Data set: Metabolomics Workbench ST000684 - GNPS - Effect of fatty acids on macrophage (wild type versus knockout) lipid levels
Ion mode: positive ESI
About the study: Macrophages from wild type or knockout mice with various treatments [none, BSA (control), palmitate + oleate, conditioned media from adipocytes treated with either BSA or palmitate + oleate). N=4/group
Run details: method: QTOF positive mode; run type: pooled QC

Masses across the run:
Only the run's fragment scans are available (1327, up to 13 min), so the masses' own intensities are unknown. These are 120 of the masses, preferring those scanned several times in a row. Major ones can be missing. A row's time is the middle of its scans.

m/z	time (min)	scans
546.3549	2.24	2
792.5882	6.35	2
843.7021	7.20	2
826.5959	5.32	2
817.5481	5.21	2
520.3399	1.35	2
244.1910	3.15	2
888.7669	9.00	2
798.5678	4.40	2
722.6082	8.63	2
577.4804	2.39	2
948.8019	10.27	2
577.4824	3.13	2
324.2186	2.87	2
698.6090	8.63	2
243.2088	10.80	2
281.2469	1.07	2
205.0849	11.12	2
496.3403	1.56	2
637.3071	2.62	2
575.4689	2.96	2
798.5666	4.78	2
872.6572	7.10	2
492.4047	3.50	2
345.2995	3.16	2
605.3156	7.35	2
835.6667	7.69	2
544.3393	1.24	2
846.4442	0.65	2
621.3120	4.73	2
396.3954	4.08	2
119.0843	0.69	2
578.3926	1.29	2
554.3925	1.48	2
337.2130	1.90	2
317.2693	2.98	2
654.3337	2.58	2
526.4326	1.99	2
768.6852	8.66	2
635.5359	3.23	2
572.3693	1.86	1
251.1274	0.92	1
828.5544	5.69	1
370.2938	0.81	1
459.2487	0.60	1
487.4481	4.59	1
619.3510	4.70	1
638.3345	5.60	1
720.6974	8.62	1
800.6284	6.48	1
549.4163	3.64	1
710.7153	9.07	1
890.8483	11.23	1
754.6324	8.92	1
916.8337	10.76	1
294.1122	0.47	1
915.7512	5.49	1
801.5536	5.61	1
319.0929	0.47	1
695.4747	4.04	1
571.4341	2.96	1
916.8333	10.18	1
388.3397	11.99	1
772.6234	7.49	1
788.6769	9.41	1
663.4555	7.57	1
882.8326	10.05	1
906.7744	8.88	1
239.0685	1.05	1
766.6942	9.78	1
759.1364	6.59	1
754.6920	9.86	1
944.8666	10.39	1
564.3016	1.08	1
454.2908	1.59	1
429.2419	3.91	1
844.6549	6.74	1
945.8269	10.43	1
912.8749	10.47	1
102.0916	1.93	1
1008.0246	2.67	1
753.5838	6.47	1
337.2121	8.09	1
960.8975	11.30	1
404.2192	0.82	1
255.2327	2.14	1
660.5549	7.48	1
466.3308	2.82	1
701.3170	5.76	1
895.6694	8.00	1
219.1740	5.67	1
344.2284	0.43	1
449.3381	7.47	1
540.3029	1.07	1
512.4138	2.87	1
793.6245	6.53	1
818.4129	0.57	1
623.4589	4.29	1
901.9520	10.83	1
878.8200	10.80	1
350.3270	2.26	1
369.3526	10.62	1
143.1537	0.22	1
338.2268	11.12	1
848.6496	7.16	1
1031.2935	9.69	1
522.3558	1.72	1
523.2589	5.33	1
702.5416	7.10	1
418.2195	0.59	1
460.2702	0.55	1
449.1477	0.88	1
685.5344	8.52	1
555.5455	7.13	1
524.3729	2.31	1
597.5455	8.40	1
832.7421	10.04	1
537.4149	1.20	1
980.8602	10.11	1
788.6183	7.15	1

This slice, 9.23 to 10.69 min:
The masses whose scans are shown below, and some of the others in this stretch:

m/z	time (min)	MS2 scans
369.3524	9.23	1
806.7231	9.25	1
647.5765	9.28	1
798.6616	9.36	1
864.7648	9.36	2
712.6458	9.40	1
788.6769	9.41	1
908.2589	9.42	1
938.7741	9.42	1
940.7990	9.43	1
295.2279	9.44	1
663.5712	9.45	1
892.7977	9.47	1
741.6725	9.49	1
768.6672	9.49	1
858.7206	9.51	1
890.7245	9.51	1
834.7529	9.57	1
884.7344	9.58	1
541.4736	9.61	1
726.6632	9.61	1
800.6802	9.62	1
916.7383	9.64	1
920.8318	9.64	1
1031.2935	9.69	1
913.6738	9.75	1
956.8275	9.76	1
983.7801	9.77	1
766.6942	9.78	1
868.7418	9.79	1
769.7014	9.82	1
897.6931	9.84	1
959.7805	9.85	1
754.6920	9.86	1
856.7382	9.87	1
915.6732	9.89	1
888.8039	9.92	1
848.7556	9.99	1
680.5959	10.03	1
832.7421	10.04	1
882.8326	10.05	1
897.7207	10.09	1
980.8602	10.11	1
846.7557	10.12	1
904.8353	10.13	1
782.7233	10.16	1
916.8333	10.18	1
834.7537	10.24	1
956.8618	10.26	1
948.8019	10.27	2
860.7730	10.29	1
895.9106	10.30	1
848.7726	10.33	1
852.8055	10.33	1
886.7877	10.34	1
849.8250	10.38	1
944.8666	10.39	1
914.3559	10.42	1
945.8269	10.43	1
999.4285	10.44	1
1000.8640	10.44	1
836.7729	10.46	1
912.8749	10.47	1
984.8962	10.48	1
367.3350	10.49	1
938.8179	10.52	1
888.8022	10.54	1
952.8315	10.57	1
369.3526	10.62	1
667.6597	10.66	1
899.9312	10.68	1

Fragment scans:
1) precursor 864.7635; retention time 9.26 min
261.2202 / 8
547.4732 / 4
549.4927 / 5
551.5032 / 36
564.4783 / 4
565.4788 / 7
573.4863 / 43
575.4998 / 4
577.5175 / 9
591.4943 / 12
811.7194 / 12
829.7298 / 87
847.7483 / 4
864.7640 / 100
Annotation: Ion C53H102NO7+, likely [M+NH4]+ of C53H98O7; structure open. Estimated probability 0.81. Likely class: Glycerolipids.
Peaks: 261.2202: C18H29O+; 547.4732: C35H63O4+; 551.5032: C35H67O4+; 565.4788: C35H65O5+; 575.4998: C37H67O4+; 577.5175: C37H69O4+; 591.4943: C37H67O5+; 811.7194: C53H95O5+; 829.7298: C53H97O6+; 864.7640: precursor

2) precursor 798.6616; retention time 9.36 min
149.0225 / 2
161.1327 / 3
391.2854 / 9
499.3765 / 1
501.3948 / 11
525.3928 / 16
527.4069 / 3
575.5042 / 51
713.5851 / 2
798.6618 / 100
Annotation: Best ion formula, uncertain: C50H88NO6+.
Peaks: 161.1327: C12H17+; 391.2854: C24H39O4+; 501.3948: C32H53O4+; 525.3928: C34H53O4+; 527.4069: C34H55O4+; 575.5042: C37H67O4+; 798.6618: precursor

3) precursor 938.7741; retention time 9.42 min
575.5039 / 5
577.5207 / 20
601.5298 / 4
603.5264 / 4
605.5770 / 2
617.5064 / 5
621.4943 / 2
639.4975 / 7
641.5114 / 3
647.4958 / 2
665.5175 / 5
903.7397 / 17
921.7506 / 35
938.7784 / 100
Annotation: Best ion formula, uncertain: C59H104NO7+. Estimated probability 0.89. Likely class: Glycerolipids.
Peaks: 575.5039: C37H67O4+; 601.5298: C43H69O+; 639.4975: C41H67O5+; 641.5114: C41H69O5+; 665.5175: C43H69O5+; 903.7397: C59H99O6+; 921.7506: C59H101O7+; 938.7784: precursor

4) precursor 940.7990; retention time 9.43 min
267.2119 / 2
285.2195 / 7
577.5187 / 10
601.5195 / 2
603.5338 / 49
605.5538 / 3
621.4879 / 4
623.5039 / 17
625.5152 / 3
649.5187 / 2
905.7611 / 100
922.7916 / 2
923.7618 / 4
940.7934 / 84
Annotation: Best ion formula, uncertain: C59H106NO7+.
Peaks: 285.2195: C20H29O+; 577.5187: C37H69O4+; 603.5338: C39H71O4+; 623.5039: C41H67O4+; 905.7611: C59H101O6+; 940.7934: precursor

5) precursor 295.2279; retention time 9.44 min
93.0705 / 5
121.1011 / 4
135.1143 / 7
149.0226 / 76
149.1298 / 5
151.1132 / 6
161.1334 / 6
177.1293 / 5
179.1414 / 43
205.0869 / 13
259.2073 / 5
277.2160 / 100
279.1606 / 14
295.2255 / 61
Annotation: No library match. Formula: undetermined. Neutral losses: H2O to 277.2160. Low-mass fragments fit 93.0705 C7H9+.

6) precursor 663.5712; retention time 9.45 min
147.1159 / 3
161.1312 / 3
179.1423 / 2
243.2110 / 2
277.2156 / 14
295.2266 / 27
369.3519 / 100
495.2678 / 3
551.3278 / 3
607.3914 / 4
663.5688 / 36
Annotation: Ion C45H75O3+, likely [M+H]+ of C45H74O3; structure open. Estimated probability 1.00. Likely class: Steroids and steroid derivatives.
Possible structures for C45H74O3 [M+H]+ (probability): CCCCCc1oc(CCCCCCC(=O)OC2CCC3(C)C(=CCC4C3CCC3(C)C(C(C)CCCC(C)C)CCC43)C2)c(C)c1C: 0.14; not listed: 0.86
Peaks: 277.2156: C18H29O2+; 295.2266: C18H31O3+; 369.3519: C27H45+; 663.5688: precursor

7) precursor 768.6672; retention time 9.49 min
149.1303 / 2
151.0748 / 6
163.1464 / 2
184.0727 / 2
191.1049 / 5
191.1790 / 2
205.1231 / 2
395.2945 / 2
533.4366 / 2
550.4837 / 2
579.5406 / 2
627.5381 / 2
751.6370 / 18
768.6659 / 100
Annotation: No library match. Formula: undetermined. Neutral losses: NH3 to 751.6370.

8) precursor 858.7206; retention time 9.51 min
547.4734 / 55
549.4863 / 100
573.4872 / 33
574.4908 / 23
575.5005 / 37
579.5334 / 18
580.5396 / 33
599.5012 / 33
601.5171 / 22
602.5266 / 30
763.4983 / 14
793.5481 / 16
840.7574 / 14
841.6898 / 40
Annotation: Best ion formula, uncertain: C53H96NO7+. Estimated probability 0.70. Likely class: Glycerolipids.
Peaks: 547.4734: C35H63O4+; 549.4863: C35H65O4+; 573.4872: C37H65O4+; 574.4908: C37H66O4+•; 575.5005: C37H67O4+; 579.5334: C37H71O4+; 599.5012: C39H67O4+; 601.5171: C39H69O4+; 602.5266: C39H70O4+•; 841.6898: C53H93O7+

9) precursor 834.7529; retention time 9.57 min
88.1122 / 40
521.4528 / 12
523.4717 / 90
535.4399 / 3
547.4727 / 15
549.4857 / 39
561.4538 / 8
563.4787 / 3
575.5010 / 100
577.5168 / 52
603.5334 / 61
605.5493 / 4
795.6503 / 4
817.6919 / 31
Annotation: Best ion formula, uncertain: C52H100NO6+. Estimated probability 0.63.
Peaks: 521.4528: C33H61O4+; 523.4717: C33H63O4+; 547.4727: C35H63O4+; 549.4857: C35H65O4+; 575.5010: C37H67O4+; 577.5168: C37H69O4+; 603.5334: C39H71O4+

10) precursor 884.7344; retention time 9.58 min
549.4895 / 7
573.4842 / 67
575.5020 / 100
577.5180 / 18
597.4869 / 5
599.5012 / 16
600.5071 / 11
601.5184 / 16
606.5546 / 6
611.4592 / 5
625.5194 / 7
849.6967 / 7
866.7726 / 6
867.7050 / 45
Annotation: Best ion formula, uncertain: C55H98NO7+.
Peaks: 573.4842: C37H65O4+; 575.5020: C37H67O4+; 577.5180: C37H69O4+; 597.4869: C39H65O4+; 599.5012: C39H67O4+; 600.5071: C39H68O4+•; 601.5184: C39H69O4+; 625.5194: C41H69O4+; 849.6967: C55H93O6+; 867.7050: C55H95O7+

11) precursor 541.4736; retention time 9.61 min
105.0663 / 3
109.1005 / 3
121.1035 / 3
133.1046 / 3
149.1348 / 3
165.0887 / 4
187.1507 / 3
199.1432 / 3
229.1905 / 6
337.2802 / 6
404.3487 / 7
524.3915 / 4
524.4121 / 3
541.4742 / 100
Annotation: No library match. Formula: undetermined. Low-mass fragments fit 109.1005 C8H13+.

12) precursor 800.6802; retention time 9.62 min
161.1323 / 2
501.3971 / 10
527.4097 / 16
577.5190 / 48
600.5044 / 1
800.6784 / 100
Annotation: Best ion formula, uncertain: C50H90NO6+.
Peaks: 161.1323: C12H17+; 527.4097: C34H55O4+; 577.5190: C37H69O4+; 800.6784: precursor

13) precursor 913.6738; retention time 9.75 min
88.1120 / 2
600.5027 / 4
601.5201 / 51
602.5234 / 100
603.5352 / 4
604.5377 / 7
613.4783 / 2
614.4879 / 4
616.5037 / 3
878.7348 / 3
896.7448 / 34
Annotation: Best ion formula, uncertain: C57H94KO6+.
Peaks: 601.5201: C39H69O4+; 602.5234: C39H70O4+•

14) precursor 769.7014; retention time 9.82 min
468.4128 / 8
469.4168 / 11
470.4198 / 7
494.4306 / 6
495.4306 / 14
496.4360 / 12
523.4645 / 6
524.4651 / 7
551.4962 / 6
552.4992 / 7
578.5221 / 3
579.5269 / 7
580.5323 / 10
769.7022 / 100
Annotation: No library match. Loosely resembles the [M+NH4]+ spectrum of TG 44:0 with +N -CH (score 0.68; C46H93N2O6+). Formula: undetermined.

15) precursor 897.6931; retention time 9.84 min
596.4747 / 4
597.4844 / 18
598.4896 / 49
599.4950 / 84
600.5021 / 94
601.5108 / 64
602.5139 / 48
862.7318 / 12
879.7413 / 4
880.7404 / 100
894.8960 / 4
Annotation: Ion formula C57H94NaO6+; adduct and structure open. This ion alone may not settle the call.

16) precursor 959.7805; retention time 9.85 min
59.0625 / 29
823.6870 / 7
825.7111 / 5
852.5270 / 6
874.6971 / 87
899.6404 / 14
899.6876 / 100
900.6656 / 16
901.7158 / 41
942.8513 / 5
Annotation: Best ion formula, uncertain: C61H103N2O6+. This ion alone may not settle the call.

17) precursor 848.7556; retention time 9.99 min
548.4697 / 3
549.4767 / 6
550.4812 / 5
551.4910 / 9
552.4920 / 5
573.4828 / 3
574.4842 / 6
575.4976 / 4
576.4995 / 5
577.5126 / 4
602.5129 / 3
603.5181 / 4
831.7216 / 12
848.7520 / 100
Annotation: Best ion formula, uncertain: C53H100NO6+. What was isolated is the M+2 isotope of that ion. Estimated probability 0.68.

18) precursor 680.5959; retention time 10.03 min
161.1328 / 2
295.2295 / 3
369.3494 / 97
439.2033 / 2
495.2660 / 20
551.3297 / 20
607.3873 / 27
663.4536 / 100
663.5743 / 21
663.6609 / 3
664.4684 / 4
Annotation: Best ion formula, uncertain: C43H79NNaO3+. This ion alone may not settle the call. Some main peaks are unassigned, so the spectrum may be mixed.

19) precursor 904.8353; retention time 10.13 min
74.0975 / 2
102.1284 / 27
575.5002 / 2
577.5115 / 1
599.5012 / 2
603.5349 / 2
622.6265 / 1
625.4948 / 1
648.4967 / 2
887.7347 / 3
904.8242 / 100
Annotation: Best ion formula, uncertain: C57H110NO6+. Estimated probability 0.72.
Peaks: 575.5002: C37H67O4+; 603.5349: C39H71O4+; 904.8242: precursor

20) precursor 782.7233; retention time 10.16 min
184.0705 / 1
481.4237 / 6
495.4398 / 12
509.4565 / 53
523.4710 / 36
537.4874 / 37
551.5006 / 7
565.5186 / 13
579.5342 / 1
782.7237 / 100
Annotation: [M+NH4]+ of TG 45:0, C48H92O6 (rule-based lipid annotation).
Peaks: 481.4237: C30H57O4+; 495.4398: C31H59O4+; 509.4565: C32H61O4+; 523.4710: C33H63O4+; 537.4874: C34H65O4+; 551.5006: C35H67O4+; 565.5186: C36H69O4+; 782.7237: precursor

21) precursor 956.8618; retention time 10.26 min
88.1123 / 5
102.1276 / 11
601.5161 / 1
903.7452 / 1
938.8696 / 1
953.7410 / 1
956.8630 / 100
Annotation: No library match. Formula: undetermined. Low-mass fragments fit 102.1276 C6H16N+, 88.1123 C5H14N+.

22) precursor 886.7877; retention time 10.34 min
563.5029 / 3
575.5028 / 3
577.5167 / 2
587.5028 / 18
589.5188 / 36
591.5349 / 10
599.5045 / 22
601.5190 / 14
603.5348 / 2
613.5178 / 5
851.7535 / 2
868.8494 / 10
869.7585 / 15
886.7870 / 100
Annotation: Lipid: TG 53:4 (C56H100O6, [M+NH4]+).
Peaks: 563.5029: C36H67O4+; 575.5028: C37H67O4+; 577.5167: C37H69O4+; 587.5028: C38H67O4+; 589.5188: C38H69O4+; 591.5349: C38H71O4+; 599.5045: C39H67O4+; 601.5190: C39H69O4+; 603.5348: C39H71O4+; 613.5178: C40H69O4+; 869.7585: C56H101O6+; 886.7870: precursor

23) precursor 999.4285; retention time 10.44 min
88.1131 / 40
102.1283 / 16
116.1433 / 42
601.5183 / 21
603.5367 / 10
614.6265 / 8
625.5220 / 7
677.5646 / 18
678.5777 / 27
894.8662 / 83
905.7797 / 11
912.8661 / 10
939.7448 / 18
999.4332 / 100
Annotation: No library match. Formula: undetermined. Low-mass fragments fit 116.1433 C7H18N+, 102.1283 C6H16N+.

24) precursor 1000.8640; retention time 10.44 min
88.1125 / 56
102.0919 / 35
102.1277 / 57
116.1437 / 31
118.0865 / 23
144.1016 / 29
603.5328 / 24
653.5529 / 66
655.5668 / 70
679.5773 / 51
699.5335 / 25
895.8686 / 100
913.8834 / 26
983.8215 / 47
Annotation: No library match. Formula: undetermined. Low-mass fragments fit 118.0865 C5H12NO2+, 116.1437 C7H18N+, 102.1277 C6H16N+, 102.0919 C5H12NO+, 88.1125 C5H14N+.

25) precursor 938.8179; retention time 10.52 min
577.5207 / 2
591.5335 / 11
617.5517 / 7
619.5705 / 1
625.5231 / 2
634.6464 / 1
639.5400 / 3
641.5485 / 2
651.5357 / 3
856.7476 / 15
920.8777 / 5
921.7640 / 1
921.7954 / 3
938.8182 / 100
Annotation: Ion formula C60H108NO6+; adduct and structure open. Estimated probability 0.99. Likely class: Glycerolipids.
Peaks: 591.5335: C38H71O4+; 617.5517: C40H73O4+; 634.6464: C42H84NO2+; 641.5485: C42H73O4+; 651.5357: C43H71O4+; 856.7476: C58H98NO3+; 921.7954: C60H105O6+; 938.8182: precursor

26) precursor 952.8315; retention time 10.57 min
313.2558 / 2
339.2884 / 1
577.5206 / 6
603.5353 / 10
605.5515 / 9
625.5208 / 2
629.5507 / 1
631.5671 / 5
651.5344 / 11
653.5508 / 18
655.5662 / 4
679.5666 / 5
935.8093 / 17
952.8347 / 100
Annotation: Ion formula C61H110NO6+; adduct and structure open. Estimated probability 1.00. Likely class: Glycerolipids.
Peaks: 339.2884: C21H39O3+; 603.5353: C39H71O4+; 605.5515: C39H73O4+; 625.5208: C41H69O4+; 629.5507: C41H73O4+; 631.5671: C41H75O4+; 651.5344: C43H71O4+; 653.5508: C43H73O4+; 655.5662: C43H75O4+; 679.5666: C45H75O4+; 935.8093: C61H107O6+; 952.8347: precursor

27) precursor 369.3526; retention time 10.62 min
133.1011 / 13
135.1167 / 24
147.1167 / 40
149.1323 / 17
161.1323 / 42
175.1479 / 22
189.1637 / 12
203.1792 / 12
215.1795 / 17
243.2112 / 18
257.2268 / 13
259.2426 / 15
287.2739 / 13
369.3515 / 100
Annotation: Ion formula C27H45+; adduct and structure open. Estimated probability 1.00. Likely class: Steroids and steroid derivatives.
Peaks: 133.1011: C10H13+; 135.1167: C10H15+; 147.1167: C11H15+; 149.1323: C11H17+; 161.1323: C12H17+; 175.1479: C13H19+; 189.1637: C14H21+; 203.1792: C15H23+; 215.1795: C16H23+; 243.2112: C18H27+; 257.2268: C19H29+; 259.2426: C19H31+; 287.2739: C21H35+; 369.3515: precursor

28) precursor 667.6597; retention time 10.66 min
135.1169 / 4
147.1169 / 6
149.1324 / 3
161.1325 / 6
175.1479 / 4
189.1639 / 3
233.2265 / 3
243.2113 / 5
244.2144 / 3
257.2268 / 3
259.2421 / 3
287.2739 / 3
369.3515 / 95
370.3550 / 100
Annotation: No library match. Formula: undetermined. Low-mass fragments fit 161.1325 C12H17+, 147.1169 C11H15+.

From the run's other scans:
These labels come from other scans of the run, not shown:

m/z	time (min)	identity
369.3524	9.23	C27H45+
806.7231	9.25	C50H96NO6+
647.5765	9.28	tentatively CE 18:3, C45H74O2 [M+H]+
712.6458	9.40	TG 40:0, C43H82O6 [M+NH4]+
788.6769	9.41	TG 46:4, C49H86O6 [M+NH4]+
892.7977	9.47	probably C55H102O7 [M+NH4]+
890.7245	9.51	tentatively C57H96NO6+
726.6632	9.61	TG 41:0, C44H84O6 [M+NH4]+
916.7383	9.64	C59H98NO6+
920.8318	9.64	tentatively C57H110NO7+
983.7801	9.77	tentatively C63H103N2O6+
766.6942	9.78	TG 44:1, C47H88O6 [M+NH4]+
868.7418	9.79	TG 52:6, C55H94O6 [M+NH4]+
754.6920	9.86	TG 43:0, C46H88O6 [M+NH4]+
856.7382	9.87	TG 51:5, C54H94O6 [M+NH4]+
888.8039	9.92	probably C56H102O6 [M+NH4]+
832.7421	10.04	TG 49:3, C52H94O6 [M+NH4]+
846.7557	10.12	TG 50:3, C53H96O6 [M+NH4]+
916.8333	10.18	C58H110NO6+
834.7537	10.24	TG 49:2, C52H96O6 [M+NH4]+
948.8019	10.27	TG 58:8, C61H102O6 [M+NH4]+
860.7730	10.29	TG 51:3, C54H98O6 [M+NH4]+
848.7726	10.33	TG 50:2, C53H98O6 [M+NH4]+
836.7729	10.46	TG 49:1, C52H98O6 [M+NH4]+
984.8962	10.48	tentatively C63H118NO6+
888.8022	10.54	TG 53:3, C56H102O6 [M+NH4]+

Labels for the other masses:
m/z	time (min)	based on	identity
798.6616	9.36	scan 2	tentatively C50H88NO6+
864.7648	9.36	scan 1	probably C53H98O7 [M+NH4]+
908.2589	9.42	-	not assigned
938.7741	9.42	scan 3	tentatively C59H104NO7+
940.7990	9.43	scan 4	tentatively C59H106NO7+
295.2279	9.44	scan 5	not assigned
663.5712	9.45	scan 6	probably C45H74O3 [M+H]+
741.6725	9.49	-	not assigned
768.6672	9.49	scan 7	not assigned
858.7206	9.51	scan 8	tentatively C53H96NO7+
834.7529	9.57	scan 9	tentatively C52H100NO6+
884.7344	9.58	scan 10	tentatively C55H98NO7+
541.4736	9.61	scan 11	not assigned
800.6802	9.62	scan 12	tentatively C50H90NO6+
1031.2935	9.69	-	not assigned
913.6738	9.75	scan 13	tentatively C57H94KO6+
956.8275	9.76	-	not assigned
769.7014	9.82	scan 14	not assigned
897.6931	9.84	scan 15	probably C57H94NaO6+
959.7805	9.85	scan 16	tentatively C61H103N2O6+
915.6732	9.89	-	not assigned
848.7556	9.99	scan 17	perhaps an isotope peak of C53H100NO6+
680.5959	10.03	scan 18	tentatively C43H79NNaO3+ (the spectrum may be mixed)
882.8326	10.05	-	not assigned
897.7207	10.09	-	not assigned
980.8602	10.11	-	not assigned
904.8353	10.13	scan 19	tentatively C57H110NO6+
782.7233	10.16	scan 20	TG 45:0, C48H92O6 [M+NH4]+
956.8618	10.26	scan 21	not assigned
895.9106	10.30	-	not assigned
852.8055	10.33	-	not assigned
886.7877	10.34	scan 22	TG 53:4, C56H100O6 [M+NH4]+
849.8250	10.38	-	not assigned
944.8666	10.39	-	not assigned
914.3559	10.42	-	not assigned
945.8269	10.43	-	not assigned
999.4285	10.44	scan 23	not assigned
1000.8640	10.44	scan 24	not assigned
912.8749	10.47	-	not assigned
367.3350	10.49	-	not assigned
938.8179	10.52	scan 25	C60H108NO6+
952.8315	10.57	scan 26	C61H110NO6+
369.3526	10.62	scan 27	C27H45+
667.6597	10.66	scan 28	not assigned
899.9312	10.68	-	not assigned